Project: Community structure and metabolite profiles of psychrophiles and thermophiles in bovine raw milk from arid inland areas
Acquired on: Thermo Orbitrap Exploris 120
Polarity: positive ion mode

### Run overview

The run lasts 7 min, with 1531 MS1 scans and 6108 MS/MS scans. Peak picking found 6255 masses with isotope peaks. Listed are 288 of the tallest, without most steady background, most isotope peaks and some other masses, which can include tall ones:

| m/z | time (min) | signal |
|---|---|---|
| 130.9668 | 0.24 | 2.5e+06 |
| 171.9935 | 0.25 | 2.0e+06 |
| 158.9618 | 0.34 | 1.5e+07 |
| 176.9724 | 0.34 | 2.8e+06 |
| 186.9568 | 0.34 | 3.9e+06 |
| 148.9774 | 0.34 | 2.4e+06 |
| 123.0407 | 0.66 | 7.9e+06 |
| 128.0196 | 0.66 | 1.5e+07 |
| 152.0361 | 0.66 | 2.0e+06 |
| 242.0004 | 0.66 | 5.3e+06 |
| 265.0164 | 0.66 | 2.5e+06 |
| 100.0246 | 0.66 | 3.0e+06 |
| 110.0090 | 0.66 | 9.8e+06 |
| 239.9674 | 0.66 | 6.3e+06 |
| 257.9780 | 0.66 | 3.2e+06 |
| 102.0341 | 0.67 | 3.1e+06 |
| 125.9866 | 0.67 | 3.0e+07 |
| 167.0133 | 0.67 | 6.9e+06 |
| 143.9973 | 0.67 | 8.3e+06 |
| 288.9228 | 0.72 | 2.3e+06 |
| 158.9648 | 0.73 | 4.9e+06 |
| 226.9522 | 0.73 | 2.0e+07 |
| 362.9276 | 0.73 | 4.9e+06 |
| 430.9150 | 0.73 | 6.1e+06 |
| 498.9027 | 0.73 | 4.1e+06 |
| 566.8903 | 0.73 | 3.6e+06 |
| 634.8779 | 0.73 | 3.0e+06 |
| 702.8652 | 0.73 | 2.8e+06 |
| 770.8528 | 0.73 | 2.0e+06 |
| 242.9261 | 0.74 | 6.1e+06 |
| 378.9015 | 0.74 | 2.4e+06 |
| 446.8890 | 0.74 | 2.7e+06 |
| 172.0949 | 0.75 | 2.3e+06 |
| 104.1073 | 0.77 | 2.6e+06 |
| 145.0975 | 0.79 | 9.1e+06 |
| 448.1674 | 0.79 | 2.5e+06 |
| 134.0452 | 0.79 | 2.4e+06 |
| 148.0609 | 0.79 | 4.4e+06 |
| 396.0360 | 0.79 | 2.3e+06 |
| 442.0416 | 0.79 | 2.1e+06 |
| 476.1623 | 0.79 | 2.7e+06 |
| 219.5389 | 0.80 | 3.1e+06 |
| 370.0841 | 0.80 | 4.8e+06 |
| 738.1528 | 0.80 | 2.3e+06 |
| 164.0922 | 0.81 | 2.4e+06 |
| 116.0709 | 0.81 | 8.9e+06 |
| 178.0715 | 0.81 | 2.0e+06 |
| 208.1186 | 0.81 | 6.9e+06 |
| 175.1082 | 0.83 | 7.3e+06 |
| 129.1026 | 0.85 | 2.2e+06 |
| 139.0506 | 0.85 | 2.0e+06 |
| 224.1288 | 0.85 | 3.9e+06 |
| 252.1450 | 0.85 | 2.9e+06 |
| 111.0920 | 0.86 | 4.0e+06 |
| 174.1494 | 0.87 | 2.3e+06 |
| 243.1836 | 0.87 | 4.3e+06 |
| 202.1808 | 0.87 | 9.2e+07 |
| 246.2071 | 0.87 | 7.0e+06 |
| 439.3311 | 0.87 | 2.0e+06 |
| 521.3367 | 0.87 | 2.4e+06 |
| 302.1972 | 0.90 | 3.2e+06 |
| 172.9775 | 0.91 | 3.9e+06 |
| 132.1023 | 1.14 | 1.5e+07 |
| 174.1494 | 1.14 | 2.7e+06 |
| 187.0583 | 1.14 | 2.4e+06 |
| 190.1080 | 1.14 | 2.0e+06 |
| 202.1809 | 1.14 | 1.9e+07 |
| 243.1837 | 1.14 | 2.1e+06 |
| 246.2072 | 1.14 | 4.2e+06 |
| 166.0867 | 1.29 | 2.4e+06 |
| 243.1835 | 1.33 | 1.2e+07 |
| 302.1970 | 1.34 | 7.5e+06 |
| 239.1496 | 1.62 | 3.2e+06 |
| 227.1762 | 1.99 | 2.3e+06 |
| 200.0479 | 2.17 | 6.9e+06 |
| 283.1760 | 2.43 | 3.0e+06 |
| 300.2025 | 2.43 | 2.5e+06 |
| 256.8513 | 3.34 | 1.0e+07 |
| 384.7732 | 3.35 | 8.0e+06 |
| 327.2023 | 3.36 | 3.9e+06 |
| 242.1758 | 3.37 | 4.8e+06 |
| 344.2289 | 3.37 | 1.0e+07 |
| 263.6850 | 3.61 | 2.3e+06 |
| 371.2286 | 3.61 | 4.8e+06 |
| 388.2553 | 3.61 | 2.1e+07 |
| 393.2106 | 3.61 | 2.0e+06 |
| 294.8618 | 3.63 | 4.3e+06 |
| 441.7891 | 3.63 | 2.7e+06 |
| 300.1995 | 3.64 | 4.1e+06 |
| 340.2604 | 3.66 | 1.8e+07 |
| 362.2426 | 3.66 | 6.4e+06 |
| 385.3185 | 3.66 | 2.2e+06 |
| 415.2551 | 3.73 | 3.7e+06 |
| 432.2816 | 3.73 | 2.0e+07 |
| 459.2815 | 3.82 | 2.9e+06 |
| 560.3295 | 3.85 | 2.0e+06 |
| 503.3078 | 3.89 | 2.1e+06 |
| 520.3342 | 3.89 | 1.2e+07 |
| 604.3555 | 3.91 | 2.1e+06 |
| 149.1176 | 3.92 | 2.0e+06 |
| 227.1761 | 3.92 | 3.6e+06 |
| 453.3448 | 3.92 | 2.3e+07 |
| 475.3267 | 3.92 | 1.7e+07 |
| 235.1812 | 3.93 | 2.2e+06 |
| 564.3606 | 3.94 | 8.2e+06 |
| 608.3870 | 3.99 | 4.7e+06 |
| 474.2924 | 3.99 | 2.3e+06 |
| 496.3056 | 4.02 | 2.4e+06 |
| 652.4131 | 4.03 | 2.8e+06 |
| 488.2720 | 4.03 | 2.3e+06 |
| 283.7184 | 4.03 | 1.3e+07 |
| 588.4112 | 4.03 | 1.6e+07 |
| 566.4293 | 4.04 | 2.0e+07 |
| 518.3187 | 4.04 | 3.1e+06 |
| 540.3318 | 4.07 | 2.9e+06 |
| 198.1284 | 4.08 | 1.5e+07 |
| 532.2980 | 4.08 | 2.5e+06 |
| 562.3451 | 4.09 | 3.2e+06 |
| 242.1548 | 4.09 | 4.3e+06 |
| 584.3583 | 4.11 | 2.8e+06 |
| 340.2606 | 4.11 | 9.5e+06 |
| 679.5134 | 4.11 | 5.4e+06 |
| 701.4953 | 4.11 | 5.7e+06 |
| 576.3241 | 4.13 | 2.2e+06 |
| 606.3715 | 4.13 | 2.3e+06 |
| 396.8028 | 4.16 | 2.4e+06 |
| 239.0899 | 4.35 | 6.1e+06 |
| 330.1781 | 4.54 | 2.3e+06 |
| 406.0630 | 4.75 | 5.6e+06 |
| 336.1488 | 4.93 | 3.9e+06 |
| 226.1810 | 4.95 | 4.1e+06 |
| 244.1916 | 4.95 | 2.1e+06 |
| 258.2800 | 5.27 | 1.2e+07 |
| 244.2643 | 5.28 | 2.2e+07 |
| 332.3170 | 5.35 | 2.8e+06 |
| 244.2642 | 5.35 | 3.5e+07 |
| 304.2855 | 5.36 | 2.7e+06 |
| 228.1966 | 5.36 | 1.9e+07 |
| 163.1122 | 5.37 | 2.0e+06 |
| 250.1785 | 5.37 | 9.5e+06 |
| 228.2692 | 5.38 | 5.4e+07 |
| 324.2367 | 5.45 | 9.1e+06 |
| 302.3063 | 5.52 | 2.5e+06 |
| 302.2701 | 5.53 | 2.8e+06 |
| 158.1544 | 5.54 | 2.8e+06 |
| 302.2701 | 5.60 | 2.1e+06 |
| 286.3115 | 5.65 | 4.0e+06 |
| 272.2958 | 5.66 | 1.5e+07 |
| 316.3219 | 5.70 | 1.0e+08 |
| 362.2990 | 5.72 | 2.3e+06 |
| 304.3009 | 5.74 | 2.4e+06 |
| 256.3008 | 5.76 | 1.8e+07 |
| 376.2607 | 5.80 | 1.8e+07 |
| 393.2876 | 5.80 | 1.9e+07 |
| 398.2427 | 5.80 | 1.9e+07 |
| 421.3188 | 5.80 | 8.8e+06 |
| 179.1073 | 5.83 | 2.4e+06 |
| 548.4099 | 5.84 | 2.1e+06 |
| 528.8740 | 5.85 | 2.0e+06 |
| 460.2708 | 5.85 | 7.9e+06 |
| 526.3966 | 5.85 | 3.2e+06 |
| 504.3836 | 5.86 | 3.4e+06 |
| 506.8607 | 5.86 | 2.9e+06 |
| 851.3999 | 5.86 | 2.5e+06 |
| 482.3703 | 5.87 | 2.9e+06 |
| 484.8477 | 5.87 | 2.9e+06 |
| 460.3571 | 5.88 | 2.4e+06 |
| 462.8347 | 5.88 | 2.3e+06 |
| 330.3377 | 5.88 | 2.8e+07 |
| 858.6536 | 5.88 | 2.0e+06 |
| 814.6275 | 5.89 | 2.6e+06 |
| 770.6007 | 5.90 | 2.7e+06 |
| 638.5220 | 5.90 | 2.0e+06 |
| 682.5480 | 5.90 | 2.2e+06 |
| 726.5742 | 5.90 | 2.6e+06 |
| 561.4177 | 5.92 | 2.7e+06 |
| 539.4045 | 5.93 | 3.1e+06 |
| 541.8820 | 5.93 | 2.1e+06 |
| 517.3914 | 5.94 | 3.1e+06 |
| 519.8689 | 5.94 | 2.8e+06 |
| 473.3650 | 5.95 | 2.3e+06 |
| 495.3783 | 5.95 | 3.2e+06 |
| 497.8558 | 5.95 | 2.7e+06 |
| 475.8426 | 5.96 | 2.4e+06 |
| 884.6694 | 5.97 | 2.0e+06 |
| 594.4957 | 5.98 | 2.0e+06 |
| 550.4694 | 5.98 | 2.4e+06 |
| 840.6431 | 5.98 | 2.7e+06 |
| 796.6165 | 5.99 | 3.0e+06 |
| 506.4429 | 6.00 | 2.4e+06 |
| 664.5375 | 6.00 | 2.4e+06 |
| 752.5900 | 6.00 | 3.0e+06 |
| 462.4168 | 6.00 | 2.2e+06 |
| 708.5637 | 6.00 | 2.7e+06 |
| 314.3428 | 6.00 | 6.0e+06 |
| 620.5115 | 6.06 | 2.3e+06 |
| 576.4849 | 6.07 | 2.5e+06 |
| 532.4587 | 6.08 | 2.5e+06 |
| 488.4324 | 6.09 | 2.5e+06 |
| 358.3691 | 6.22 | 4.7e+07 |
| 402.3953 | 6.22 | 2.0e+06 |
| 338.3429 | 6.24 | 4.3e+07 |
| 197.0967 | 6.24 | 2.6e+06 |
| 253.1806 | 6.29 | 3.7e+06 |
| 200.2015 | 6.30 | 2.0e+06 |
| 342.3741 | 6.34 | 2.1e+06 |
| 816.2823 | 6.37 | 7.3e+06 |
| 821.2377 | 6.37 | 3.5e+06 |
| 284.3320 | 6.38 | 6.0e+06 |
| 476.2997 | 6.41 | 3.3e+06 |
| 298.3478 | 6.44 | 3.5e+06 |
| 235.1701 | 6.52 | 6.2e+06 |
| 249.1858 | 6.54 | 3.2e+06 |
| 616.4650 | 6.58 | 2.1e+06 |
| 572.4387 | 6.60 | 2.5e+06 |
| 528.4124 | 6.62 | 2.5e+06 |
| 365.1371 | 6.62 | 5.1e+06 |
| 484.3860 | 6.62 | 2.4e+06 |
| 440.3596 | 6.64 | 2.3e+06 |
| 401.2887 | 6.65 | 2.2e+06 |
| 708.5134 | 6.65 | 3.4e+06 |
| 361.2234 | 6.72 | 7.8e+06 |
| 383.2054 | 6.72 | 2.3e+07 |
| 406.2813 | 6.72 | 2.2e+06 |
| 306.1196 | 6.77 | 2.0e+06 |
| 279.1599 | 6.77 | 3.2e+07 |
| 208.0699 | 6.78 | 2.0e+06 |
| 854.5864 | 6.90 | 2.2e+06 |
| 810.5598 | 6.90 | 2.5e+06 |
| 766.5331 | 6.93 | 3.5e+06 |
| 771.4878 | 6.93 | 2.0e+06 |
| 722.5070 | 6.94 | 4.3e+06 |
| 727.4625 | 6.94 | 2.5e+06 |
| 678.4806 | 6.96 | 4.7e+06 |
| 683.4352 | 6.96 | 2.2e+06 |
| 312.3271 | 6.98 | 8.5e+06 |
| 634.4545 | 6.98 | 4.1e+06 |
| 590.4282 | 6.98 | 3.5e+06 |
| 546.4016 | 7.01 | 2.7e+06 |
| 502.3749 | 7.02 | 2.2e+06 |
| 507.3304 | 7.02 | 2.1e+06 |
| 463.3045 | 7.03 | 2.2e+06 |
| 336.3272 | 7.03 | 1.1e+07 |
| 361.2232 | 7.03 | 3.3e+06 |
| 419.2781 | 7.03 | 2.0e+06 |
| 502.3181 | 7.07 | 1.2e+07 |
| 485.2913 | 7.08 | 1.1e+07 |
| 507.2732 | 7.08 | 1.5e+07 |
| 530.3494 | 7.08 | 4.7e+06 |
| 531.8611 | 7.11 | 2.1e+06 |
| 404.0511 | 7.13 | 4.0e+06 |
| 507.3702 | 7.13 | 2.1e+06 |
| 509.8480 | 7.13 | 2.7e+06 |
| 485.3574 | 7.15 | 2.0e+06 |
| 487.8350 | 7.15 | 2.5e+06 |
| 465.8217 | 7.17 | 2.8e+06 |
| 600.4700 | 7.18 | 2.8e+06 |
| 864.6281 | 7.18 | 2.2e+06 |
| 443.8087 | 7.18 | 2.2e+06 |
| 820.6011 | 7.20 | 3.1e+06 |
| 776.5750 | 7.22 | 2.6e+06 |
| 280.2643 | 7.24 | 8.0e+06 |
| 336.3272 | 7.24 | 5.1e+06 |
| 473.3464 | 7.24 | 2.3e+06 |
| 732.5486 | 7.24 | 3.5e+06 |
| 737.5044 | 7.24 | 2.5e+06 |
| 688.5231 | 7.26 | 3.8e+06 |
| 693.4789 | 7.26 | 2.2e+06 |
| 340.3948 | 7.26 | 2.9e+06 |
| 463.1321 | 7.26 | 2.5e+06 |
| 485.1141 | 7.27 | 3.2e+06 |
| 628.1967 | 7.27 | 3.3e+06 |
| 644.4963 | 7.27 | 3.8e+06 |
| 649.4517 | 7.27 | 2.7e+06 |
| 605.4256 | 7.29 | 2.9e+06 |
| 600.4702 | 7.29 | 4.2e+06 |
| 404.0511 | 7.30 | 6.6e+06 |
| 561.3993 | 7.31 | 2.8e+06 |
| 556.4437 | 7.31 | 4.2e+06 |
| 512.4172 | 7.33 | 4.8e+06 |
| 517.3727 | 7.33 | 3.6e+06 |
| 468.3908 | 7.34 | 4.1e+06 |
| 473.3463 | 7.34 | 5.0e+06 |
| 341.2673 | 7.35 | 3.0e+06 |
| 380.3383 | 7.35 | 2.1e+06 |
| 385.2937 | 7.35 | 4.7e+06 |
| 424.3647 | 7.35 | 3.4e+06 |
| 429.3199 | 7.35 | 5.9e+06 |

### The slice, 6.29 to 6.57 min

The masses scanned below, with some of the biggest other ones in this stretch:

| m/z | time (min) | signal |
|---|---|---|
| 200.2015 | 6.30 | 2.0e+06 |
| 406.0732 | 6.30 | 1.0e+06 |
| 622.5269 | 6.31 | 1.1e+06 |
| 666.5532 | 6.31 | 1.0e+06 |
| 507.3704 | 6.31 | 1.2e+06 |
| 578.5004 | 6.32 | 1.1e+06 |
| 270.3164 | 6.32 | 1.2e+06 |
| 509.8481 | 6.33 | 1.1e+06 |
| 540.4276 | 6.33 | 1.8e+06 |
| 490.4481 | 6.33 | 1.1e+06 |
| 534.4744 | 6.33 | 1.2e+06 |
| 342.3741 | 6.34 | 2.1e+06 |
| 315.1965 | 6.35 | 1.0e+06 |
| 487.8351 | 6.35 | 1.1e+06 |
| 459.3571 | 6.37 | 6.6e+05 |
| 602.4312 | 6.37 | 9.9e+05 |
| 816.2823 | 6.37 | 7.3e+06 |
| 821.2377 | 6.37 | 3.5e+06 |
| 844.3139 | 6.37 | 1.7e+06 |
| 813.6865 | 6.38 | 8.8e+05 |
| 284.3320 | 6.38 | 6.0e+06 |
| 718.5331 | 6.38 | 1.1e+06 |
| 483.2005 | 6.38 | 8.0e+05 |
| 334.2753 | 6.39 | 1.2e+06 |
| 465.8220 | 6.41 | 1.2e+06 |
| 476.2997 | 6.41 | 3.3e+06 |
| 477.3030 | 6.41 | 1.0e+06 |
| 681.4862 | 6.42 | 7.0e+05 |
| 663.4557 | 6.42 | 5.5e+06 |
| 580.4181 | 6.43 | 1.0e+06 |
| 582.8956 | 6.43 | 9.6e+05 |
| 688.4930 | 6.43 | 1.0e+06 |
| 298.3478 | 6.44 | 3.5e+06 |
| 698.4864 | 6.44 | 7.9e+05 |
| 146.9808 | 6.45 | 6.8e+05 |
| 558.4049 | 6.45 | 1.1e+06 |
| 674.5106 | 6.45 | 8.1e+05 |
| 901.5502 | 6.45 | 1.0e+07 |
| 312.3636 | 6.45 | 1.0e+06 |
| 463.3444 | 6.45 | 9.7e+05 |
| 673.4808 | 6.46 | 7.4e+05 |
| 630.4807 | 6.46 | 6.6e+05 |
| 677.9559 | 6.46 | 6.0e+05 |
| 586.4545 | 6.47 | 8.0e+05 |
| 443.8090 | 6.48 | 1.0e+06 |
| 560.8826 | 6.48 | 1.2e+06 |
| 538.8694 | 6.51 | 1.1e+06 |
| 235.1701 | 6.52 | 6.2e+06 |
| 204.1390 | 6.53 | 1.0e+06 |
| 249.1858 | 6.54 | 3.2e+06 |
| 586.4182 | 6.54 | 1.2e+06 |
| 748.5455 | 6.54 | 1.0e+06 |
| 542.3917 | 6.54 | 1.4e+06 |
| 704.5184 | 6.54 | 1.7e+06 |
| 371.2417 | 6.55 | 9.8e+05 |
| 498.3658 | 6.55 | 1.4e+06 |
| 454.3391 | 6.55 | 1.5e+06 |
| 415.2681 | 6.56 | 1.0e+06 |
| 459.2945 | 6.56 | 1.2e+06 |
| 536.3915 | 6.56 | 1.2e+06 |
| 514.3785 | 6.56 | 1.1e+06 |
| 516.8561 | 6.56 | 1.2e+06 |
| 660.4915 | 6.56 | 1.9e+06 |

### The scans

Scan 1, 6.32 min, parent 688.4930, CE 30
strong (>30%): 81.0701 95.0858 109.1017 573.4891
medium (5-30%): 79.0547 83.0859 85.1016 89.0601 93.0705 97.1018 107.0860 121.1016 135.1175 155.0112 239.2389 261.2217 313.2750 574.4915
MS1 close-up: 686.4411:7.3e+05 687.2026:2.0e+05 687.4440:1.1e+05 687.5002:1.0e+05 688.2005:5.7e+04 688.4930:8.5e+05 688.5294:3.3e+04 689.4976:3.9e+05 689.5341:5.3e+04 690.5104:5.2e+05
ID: Composition C37H71NO8P+; not identified further. Estimated probability 0.97. Class: Glycerophospholipids.
Peaks: 79.0547 = C6H7+ | 81.0701 = C6H9+ | 83.0859 = C6H11+ | 85.1016 = C6H13+ | 93.0705 = C7H9+ | 95.0858 = C7H11+ | 97.1018 = C7H13+ | 107.0860 = C8H11+ | 109.1017 = C8H13+ | 121.1016 = C9H13+ | 135.1175 = C10H15+ | 155.0112 = C3H8O5P+ | 261.2217 = C18H29O+ | 313.2750 = C19H37O3+

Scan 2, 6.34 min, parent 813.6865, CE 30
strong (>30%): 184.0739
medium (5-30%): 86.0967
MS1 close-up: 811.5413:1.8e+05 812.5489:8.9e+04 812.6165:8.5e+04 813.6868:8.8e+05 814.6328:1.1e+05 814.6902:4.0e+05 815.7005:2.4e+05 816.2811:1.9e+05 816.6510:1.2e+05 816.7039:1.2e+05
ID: [M+H]+ of SM 42:2;O2, C47H93N2O6P (rule-based lipid annotation). Only the total of carbons and double bonds is known.
Peaks: 86.0967 = C5H12N+ | 184.0739 = C5H15NO4P+

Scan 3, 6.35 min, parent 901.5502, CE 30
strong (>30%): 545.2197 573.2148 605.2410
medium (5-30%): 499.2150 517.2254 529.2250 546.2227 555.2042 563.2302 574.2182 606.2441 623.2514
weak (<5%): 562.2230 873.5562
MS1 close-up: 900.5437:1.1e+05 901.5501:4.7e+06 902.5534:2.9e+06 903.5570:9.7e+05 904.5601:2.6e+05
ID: C55H73N4O7+; most likely C55H72N4O7 as [M+H]+. No structure assigned. Estimated probability 0.86.
Peaks: 499.2150 = C32H27N4O2+ | 517.2254 = C32H29N4O3+ | 545.2197 = C33H29N4O4+ | 563.2302 = C33H31N4O5+ | 573.2148 = C34H29N4O5+ | 605.2410 = C35H33N4O6+ | 623.2514 = C35H35N4O7+ | 873.5562 = C54H73N4O6+ (loss of CO)
Chance of each structure for C55H72N4O7 [M+H]+: C=Cc1c(C)c2cc3nc(c4c5[nH]c(cc6nc(cc1[nH]2)C(C=O)=C6CC)c(C)c5C(=O)C4(O)C(=O)OC)C(CCC(=O)OCC=C(C)CCCC(C)CCCC(C)CCCC(C)C)C3C (0.24) | not listed (0.76)

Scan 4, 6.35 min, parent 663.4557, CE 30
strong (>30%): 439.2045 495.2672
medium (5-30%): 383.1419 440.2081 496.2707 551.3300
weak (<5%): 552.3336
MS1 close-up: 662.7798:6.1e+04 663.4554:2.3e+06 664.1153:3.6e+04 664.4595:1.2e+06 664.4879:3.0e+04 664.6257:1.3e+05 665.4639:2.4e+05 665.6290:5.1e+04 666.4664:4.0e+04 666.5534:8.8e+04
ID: Likely Tris(2,4-di-tert-butylphenyl)phosphate, CC(C)(C)c1ccc(OP(=O)(Oc2ccc(C(C)(C)C)cc2C(C)(C)C)Oc2ccc(C(C)(C)C)cc2C(C)(C)C)c(C(C)(C)C)c1 (C42H63O4P, [M+H]+). Estimated probability 0.83.
Peaks: 383.1419 = C22H24O4P+ | 439.2045 = C26H32O4P+ | 495.2672 = C30H40O4P+ | 551.3300 = C34H48O4P+
Chance of each structure for C42H63O4P [M+H]+: Tris(2,4-di-tert-butylphenyl)phosphate, CC(C)(C)c1ccc(OP(=O)(Oc2ccc(C(C)(C)C)cc2C(C)(C)C)Oc2ccc(C(C)(C)C)cc2C(C)(C)C)c(C(C)(C)C)c1 (0.83) | not listed (0.17)

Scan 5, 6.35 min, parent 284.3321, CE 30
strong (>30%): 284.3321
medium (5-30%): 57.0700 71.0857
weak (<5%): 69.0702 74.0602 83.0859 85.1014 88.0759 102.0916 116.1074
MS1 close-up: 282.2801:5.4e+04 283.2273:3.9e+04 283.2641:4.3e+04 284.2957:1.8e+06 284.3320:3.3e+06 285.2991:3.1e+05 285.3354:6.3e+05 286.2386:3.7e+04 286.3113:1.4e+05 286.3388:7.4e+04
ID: Composition C19H42N+; not identified further. Estimated probability 1.00.
Peaks: 57.0700 = C4H9+ | 69.0702 = C5H9+ | 71.0857 = C5H11+ | 83.0859 = C6H11+ | 85.1014 = C6H13+ | 284.3321 = C19H42N+ (precursor)

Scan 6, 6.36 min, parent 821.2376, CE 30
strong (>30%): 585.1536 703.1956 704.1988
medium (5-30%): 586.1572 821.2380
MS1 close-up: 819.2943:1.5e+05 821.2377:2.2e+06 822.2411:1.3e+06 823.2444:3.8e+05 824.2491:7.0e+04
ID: Tentative composition C50H38NaO10+. Estimated probability 0.57.
Peaks: 585.1536 = C34H26NaO8+ | 703.1956 = C42H32NaO9+ | 821.2380 = C50H38NaO10+ (precursor)
Chance of each structure for C50H38O10 [M+Na]+: O=C(Cc1ccccc1)Oc1c(OC(=O)Cc2ccccc2)c(-c2ccc(O)cc2)c(OC(=O)Cc2ccccc2)c(OC(=O)Cc2ccccc2)c1-c1ccc(O)cc1 (0.42) | not listed (0.58)

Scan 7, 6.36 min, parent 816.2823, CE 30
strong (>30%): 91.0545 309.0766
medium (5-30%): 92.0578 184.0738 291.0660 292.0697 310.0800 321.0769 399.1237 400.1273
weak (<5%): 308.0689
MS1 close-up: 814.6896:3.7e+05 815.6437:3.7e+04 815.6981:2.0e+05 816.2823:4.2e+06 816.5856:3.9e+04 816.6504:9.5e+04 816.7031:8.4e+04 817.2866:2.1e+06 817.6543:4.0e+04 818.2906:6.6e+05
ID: Tentative composition C50H42NO10+. Estimated probability 0.67.
Peaks: 91.0545 = C7H7+ | 291.0660 = C18H11O4+ | 309.0766 = C18H13O5+ | 321.0769 = C19H13O5+ | 399.1237 = C25H19O5+
Chance of each structure for C50H38O10 [M+NH4]+: O=C(Cc1ccccc1)Oc1c(OC(=O)Cc2ccccc2)c(-c2ccc(O)cc2)c(OC(=O)Cc2ccccc2)c(OC(=O)Cc2ccccc2)c1-c1ccc(O)cc1 (0.45) | not listed (0.55)

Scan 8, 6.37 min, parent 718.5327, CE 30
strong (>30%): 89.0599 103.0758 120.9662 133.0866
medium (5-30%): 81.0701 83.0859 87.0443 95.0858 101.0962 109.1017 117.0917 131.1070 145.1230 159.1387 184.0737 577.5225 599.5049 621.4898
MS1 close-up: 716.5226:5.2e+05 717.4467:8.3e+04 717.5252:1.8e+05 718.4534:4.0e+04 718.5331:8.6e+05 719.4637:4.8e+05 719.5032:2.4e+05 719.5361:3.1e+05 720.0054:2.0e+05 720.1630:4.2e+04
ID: Tentative composition C35H76NO13+. This spectrum alone may not be enough to confirm it. Estimated probability 0.64.
Peaks: 81.0701 = C6H9+ | 83.0859 = C6H11+ | 87.0443 = C4H7O2+ | 89.0599 = C4H9O2+ | 95.0858 = C7H11+ | 101.0962 = C6H13O+ | 103.0758 = C5H11O2+ | 109.1017 = C8H13+ | 117.0917 = C6H13O2+ | 131.1070 = C7H15O2+ | 133.0866 = C6H13O3+ | 145.1230 = C8H17O2+ | 159.1387 = C9H19O2+
Chance of each structure for C35H72O13 [M+NH4]+: CC(O)COC(C)COC(C)COC(C)COC(C)COC(C)COC(C)COC(C)COC(C)COC(C)COC(C)COCCO (in silico) (0.07) | CC(CO)OCC(C)OCC(C)OCC(C)OCC(C)OCC(C)OCC(C)OCC(C)OCC(C)OCC(C)OCC(C)OCCO (in silico) (0.03) | not listed (0.90)

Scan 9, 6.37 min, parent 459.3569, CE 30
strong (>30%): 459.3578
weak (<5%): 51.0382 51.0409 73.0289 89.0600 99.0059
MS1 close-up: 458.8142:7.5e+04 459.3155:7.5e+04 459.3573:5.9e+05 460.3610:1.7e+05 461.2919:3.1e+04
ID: By mass alone: 89.0600 C4H9O2+, 73.0289 C3H5O2+. Commonly read as 89.0600 (polyethylene glycol unit), though other structures fit. Formula: undetermined. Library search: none.

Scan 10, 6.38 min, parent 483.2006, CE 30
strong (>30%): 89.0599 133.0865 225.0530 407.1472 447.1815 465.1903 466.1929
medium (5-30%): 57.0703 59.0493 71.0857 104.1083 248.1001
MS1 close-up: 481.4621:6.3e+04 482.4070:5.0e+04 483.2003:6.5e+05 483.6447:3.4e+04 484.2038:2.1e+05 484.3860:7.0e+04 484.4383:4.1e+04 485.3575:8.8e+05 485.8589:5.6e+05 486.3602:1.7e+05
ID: Mass differences fit H2O to 465.1903. By mass alone: 133.0865 C6H13O3+, 89.0599 C4H9O2+, 71.0857 C5H11+, 59.0493 C3H7O+, 57.0703 C4H9+. Commonly read as 133.0865 (polyethylene glycol unit), 89.0599 (polyethylene glycol unit), though other structures fit. Formula: undetermined. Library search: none.

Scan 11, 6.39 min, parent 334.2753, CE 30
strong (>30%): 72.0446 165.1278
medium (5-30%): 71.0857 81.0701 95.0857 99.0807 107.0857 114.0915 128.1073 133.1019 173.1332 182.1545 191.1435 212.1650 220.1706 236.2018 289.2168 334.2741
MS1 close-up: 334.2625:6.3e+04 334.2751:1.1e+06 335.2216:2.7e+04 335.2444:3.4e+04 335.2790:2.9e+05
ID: Tentative composition C21H36NO2+. Estimated probability 0.63.
Peaks: 71.0857 = C5H11+ | 72.0446 = C3H6NO+ | 81.0701 = C6H9+ | 95.0857 = C7H11+ | 99.0807 = C6H11O+ | 107.0857 = C8H11+ | 114.0915 = C6H12NO+ | 128.1073 = C7H14NO+ | 133.1019 = C10H13+ | 165.1278 = C11H17O+ | 173.1332 = C13H17+ | 182.1545 = C11H20NO+ | 191.1435 = C13H19O+ | 212.1650 = C12H22NO2+ | 220.1706 = C14H22NO+ | 236.2018 = C15H26NO+ (loss of C6H10O) | 289.2168 = C19H29O2+ (loss of C2H7N) | 334.2741 = C21H36NO2+ (precursor)

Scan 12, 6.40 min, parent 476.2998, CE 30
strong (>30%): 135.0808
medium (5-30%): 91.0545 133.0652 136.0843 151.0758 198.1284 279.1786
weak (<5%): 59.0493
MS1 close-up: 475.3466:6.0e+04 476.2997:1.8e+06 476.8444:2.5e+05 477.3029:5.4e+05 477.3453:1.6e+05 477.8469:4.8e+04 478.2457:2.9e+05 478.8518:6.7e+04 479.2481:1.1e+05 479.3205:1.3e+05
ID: By mass alone: 151.0758 C9H11O2+, 135.0808 C9H11O+, 91.0545 C7H7+. Candidate ion formulas, none certain: C25H43NNaO6+, score 0.24. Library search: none.

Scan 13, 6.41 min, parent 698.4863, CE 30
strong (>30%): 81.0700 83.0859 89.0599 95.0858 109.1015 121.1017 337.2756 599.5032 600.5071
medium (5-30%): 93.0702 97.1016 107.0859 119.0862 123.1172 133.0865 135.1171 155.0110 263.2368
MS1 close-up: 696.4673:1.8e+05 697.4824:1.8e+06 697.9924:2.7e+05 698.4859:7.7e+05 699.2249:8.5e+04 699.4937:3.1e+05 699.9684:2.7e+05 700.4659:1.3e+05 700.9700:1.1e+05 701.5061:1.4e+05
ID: A weak lead: PA 36:4, C39H69O8P, [M+H]+. The selected precursor is its M+1 isotope peak. Estimated probability 0.53.

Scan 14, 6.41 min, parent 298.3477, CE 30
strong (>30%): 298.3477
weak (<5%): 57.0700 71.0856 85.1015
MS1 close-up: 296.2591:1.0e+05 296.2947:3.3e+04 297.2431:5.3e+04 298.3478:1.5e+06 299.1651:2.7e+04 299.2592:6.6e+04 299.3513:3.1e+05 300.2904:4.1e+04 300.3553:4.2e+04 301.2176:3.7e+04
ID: Composition C20H44N+; not identified further. Estimated probability 1.00. Class: Organonitrogen compounds.
Peaks: 57.0700 = C4H9+ | 71.0856 = C5H11+ | 85.1015 = C6H13+ | 298.3477 = C20H44N+ (precursor)

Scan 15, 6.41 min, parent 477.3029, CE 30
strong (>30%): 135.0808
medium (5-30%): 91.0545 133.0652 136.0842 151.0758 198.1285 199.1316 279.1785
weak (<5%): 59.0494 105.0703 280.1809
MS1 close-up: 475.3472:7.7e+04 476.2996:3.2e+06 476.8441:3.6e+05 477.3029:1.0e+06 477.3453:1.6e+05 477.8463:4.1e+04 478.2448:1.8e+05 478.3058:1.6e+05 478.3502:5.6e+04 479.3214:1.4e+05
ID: By mass alone: 151.0758 C9H11O2+, 135.0808 C9H11O+, 91.0545 C7H7+. Formula: undetermined. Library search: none.

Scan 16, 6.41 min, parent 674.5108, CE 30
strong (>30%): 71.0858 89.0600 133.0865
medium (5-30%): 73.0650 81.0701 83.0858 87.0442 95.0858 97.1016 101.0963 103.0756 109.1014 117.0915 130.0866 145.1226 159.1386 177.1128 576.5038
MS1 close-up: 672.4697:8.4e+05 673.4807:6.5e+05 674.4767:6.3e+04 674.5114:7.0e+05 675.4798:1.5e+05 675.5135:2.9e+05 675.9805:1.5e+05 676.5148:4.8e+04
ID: By mass alone: 159.1386 C9H19O2+, 145.1226 C8H17O2+, 133.0865 C6H13O3+, 130.0866 C6H12NO2+, 117.0915 C6H13O2+, 109.1014 C8H13+, 103.0756 C5H11O2+, 101.0963 C6H13O+, 97.1016 C7H13+, 95.0858 C7H11+, 89.0600 C4H9O2+, 87.0442 C4H7O2+, 83.0858 C6H11+, 81.0701 C6H9+, 73.0650 C4H9O+, 71.0858 C5H11+. Commonly read as 133.0865 (polyethylene glycol unit), 89.0600 (polyethylene glycol unit), though other structures fit. Formula: undetermined. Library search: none.

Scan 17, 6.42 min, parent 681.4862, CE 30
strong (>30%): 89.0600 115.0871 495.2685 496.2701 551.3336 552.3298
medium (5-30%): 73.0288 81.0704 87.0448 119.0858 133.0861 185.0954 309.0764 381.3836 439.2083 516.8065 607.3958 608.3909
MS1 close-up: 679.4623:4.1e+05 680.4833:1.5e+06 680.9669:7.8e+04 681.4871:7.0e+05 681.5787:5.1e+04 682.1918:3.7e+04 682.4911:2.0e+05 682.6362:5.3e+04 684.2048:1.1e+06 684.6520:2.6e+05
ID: By mass alone: 133.0861 C6H13O3+, 119.0858 C9H11+, 115.0871 C5H11N2O+, 89.0600 C4H9O2+, 87.0448 C4H7O2+, 81.0704 C6H9+, 73.0288 C3H5O2+. Commonly read as 89.0600 (polyethylene glycol unit), though other structures fit. Formula: undetermined. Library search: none.

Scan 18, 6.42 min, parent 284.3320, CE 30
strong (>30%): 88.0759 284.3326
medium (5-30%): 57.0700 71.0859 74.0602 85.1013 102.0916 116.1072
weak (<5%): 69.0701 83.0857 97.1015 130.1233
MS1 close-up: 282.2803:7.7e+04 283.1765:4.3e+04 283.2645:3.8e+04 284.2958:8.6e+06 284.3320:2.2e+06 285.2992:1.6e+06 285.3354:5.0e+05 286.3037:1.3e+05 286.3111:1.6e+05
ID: Tentative composition C19H42N+. The spectrum may be mixed.

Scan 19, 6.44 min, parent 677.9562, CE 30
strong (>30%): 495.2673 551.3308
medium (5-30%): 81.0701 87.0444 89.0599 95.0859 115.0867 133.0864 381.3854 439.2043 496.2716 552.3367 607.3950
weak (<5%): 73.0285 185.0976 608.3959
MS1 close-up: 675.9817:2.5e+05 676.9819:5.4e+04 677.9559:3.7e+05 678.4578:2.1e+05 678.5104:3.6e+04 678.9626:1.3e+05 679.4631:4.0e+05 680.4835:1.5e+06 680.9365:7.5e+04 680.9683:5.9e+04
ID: By mass alone: 133.0864 C6H13O3+, 115.0867 C5H11N2O+, 95.0859 C7H11+, 89.0599 C4H9O2+, 87.0444 C4H7O2+, 81.0701 C6H9+. Commonly read as 89.0599 (polyethylene glycol unit), though other structures fit. Formula: undetermined. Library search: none.

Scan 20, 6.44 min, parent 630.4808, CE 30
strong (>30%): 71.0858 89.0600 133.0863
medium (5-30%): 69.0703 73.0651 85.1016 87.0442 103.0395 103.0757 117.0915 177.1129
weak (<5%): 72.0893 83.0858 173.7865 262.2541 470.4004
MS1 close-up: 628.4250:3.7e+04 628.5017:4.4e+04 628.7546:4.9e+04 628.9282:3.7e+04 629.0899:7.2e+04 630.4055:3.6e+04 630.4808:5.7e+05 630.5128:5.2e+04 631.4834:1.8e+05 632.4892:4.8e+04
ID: [M+NH4]+ of C31H64O11; a weak lead is CCCCCCCCCCCOCCOCCOCCOCCOCCOCCOCCOCCOCCOCCO or something close to it. Estimated probability 0.56.
Peaks: 69.0703 = C5H9+ | 71.0858 = C5H11+ | 73.0651 = C4H9O+ | 83.0858 = C6H11+ | 85.1016 = C6H13+ | 87.0442 = C4H7O2+ | 89.0600 = C4H9O2+ | 103.0395 = C4H7O3+ | 103.0757 = C5H11O2+ | 117.0915 = C6H13O2+ | 133.0863 = C6H13O3+ | 177.1129 = C8H17O4+ | 262.2541 = C18H32N+

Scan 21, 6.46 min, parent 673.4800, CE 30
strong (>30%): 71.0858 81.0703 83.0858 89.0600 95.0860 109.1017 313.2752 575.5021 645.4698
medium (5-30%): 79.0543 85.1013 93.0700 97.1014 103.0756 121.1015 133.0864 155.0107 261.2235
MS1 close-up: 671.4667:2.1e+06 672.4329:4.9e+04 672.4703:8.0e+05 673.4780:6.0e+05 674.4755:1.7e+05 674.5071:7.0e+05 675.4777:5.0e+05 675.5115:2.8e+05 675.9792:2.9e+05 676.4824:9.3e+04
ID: C37H70O8P+; most likely C37H69O8P as [M+H]+. No structure assigned. This scan alone may not settle the call. Estimated probability 0.91.
Peaks: 71.0858 = C5H11+ | 79.0543 = C6H7+ | 81.0703 = C6H9+ | 83.0858 = C6H11+ | 85.1013 = C6H13+ | 93.0700 = C7H9+ | 95.0860 = C7H11+ | 97.1014 = C7H13+ | 103.0756 = C5H11O2+ | 109.1017 = C8H13+ | 121.1015 = C9H13+ | 155.0107 = C3H8O5P+ | 313.2752 = C19H37O3+

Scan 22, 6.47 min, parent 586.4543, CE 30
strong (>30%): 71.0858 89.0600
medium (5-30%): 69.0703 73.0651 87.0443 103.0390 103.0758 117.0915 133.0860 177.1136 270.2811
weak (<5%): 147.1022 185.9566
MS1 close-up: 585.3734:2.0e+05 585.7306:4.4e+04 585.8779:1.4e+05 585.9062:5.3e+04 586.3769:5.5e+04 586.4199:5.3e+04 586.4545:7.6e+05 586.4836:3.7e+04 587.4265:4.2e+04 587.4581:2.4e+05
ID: [M+NH4]+ of C29H60O10; a weak lead is CCCCCCCCCCCOCCOCCOCCOCCOCCOCCOCCOCCOCCO or something close to it. Estimated probability 0.51.
Peaks: 69.0703 = C5H9+ | 71.0858 = C5H11+ | 73.0651 = C4H9O+ | 87.0443 = C4H7O2+ | 89.0600 = C4H9O2+ | 103.0390 = C4H7O3+ | 103.0758 = C5H11O2+ | 117.0915 = C6H13O2+ | 133.0860 = C6H13O3+ | 147.1022 = C7H15O3+ | 177.1136 = C8H17O4+
Chance of each structure for C29H60O10 [M+NH4]+: CCCCCCCCCCCOCCOCCOCCOCCOCCOCCOCCOCCOCCO (0.17) | not listed (0.83)

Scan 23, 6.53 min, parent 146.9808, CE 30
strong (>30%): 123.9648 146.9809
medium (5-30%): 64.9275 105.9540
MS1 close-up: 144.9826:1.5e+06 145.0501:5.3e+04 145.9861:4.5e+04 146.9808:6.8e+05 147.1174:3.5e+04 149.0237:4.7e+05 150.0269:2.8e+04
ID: Reads as inorganic or metal-containing ion. Estimated probability 0.80.

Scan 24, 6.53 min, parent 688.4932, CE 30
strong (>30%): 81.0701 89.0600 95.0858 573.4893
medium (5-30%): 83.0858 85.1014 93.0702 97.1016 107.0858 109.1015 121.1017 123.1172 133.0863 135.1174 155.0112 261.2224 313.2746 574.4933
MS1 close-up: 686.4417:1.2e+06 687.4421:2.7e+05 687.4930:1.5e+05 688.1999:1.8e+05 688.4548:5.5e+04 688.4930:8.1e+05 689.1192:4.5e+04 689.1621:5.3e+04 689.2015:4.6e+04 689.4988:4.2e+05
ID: Composition C37H71NO8P+; not identified further. Estimated probability 0.97. Class: Glycerophospholipids.
Peaks: 81.0701 = C6H9+ | 83.0858 = C6H11+ | 85.1014 = C6H13+ | 93.0702 = C7H9+ | 95.0858 = C7H11+ | 97.1016 = C7H13+ | 107.0858 = C8H11+ | 109.1015 = C8H13+ | 121.1017 = C9H13+ | 123.1172 = C9H15+ | 135.1174 = C10H15+ | 155.0112 = C3H8O5P+ | 261.2224 = C18H29O+ | 313.2746 = C19H37O3+

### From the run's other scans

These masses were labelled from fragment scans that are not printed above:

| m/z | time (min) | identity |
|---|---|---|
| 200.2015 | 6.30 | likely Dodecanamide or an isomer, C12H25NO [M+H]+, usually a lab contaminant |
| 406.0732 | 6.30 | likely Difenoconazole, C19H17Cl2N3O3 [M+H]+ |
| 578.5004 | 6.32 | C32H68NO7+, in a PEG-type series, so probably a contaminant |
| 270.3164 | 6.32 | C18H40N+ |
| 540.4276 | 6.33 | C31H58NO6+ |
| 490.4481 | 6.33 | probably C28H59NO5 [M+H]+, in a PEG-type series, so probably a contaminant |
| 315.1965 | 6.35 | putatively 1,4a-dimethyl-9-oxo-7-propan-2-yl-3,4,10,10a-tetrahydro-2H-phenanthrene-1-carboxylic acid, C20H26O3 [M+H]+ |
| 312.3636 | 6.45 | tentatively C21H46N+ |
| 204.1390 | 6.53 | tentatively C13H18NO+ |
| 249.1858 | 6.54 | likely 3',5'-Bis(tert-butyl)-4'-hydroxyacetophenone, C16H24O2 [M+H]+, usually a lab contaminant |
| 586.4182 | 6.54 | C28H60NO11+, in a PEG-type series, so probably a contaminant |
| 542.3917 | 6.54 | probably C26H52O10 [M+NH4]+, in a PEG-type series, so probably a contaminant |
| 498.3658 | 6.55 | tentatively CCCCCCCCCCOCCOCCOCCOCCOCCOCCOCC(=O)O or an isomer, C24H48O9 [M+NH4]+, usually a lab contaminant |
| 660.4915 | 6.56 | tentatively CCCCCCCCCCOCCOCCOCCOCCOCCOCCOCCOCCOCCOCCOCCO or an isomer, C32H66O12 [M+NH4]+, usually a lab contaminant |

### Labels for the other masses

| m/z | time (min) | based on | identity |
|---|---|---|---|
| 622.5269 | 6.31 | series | probably an ethoxylated polymer, in a series with steps of C2H4O |
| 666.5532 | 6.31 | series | probably an ethoxylated polymer, in a series with steps of C2H4O |
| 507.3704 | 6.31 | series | probably an ethoxylated polymer, in a series with steps of C2H4O |
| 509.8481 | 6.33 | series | probably an ethoxylated polymer, in a series with steps of C2H4O |
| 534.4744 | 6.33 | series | probably an ethoxylated polymer, in a series with steps of C2H4O |
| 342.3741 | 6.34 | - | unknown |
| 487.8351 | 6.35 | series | probably an ethoxylated polymer, in a series with steps of C2H4O |
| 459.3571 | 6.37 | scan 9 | unknown |
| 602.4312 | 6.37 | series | probably an ethoxylated polymer, in a series with steps of C2H4O |
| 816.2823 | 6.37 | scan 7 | tentatively C50H42NO10+ |
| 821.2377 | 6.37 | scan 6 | tentatively C50H38NaO10+ |
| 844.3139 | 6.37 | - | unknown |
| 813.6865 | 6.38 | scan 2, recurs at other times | SM 42:2;O2, C47H93N2O6P [M+H]+ (perhaps background, or a peak's tail) |
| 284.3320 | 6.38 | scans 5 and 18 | C19H42N+ |
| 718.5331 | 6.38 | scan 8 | tentatively C35H76NO13+ |
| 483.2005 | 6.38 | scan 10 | unknown |
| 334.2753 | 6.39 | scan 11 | tentatively C21H36NO2+ |
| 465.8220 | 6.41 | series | probably an ethoxylated polymer, in a series with steps of C2H4O |
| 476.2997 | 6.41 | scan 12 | unknown |
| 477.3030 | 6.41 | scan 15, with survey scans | probably an isotope peak of 476.2997 |
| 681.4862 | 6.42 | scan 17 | unknown |
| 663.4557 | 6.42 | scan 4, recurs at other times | likely Tris(2,4-di-tert-butylphenyl)phosphate, C42H63O4P [M+H]+, usually a lab contaminant (perhaps background, or a peak's tail) |
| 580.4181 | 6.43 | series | probably an ethoxylated polymer, in a series with steps of C2H4O |
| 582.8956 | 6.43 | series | probably an ethoxylated polymer, in a series with steps of C2H4O |
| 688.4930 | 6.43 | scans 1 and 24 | C37H71NO8P+ |
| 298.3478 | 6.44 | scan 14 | C20H44N+ |
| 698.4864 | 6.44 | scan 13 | perhaps an isotope peak of C39H70O8P+ |
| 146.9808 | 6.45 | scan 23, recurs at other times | probably an inorganic or metal-containing ion (perhaps background, or a peak's tail) |
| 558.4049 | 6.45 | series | probably an ethoxylated polymer, in a series with steps of C2H4O |
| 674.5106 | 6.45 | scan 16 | unknown |
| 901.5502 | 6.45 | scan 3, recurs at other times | probably C55H72N4O7 [M+H]+ (perhaps background, or a peak's tail) |
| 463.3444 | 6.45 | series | probably an ethoxylated polymer, in a series with steps of C2H4O |
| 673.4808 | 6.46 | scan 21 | probably C37H69O8P [M+H]+ |
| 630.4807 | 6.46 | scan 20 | tentatively CCCCCCCCCCCOCCOCCOCCOCCOCCOCCOCCOCCOCCOCCO or an isomer, C31H64O11 [M+NH4]+, usually a lab contaminant |
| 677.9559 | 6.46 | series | probably an ethoxylated polymer, in a series with steps of C2H4O |
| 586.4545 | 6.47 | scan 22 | tentatively CCCCCCCCCCCOCCOCCOCCOCCOCCOCCOCCOCCOCCO or an isomer, C29H60O10 [M+NH4]+, usually a lab contaminant |
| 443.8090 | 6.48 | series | probably an ethoxylated polymer, in a series with steps of C2H4O |
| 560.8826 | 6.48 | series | probably an ethoxylated polymer, in a series with steps of C2H4O |
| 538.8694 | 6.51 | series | probably an ethoxylated polymer, in a series with steps of C2H4O |
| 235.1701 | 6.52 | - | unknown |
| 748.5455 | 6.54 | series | probably an ethoxylated polymer, in a series with steps of C2H4O |
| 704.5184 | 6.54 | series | probably an ethoxylated polymer, in a series with steps of C2H4O |
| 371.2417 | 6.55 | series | probably an ethoxylated polymer, in a series with steps of C2H4O |
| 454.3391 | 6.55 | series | probably an ethoxylated polymer, in a series with steps of C2H4O |
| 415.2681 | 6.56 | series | probably an ethoxylated polymer, in a series with steps of C2H4O |
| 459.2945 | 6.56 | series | probably an ethoxylated polymer, in a series with steps of C2H4O |
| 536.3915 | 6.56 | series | probably an ethoxylated polymer, in a series with steps of C2H4O |
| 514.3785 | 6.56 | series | probably an ethoxylated polymer, in a series with steps of C2H4O |
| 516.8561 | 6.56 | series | probably an ethoxylated polymer, in a series with steps of C2H4O |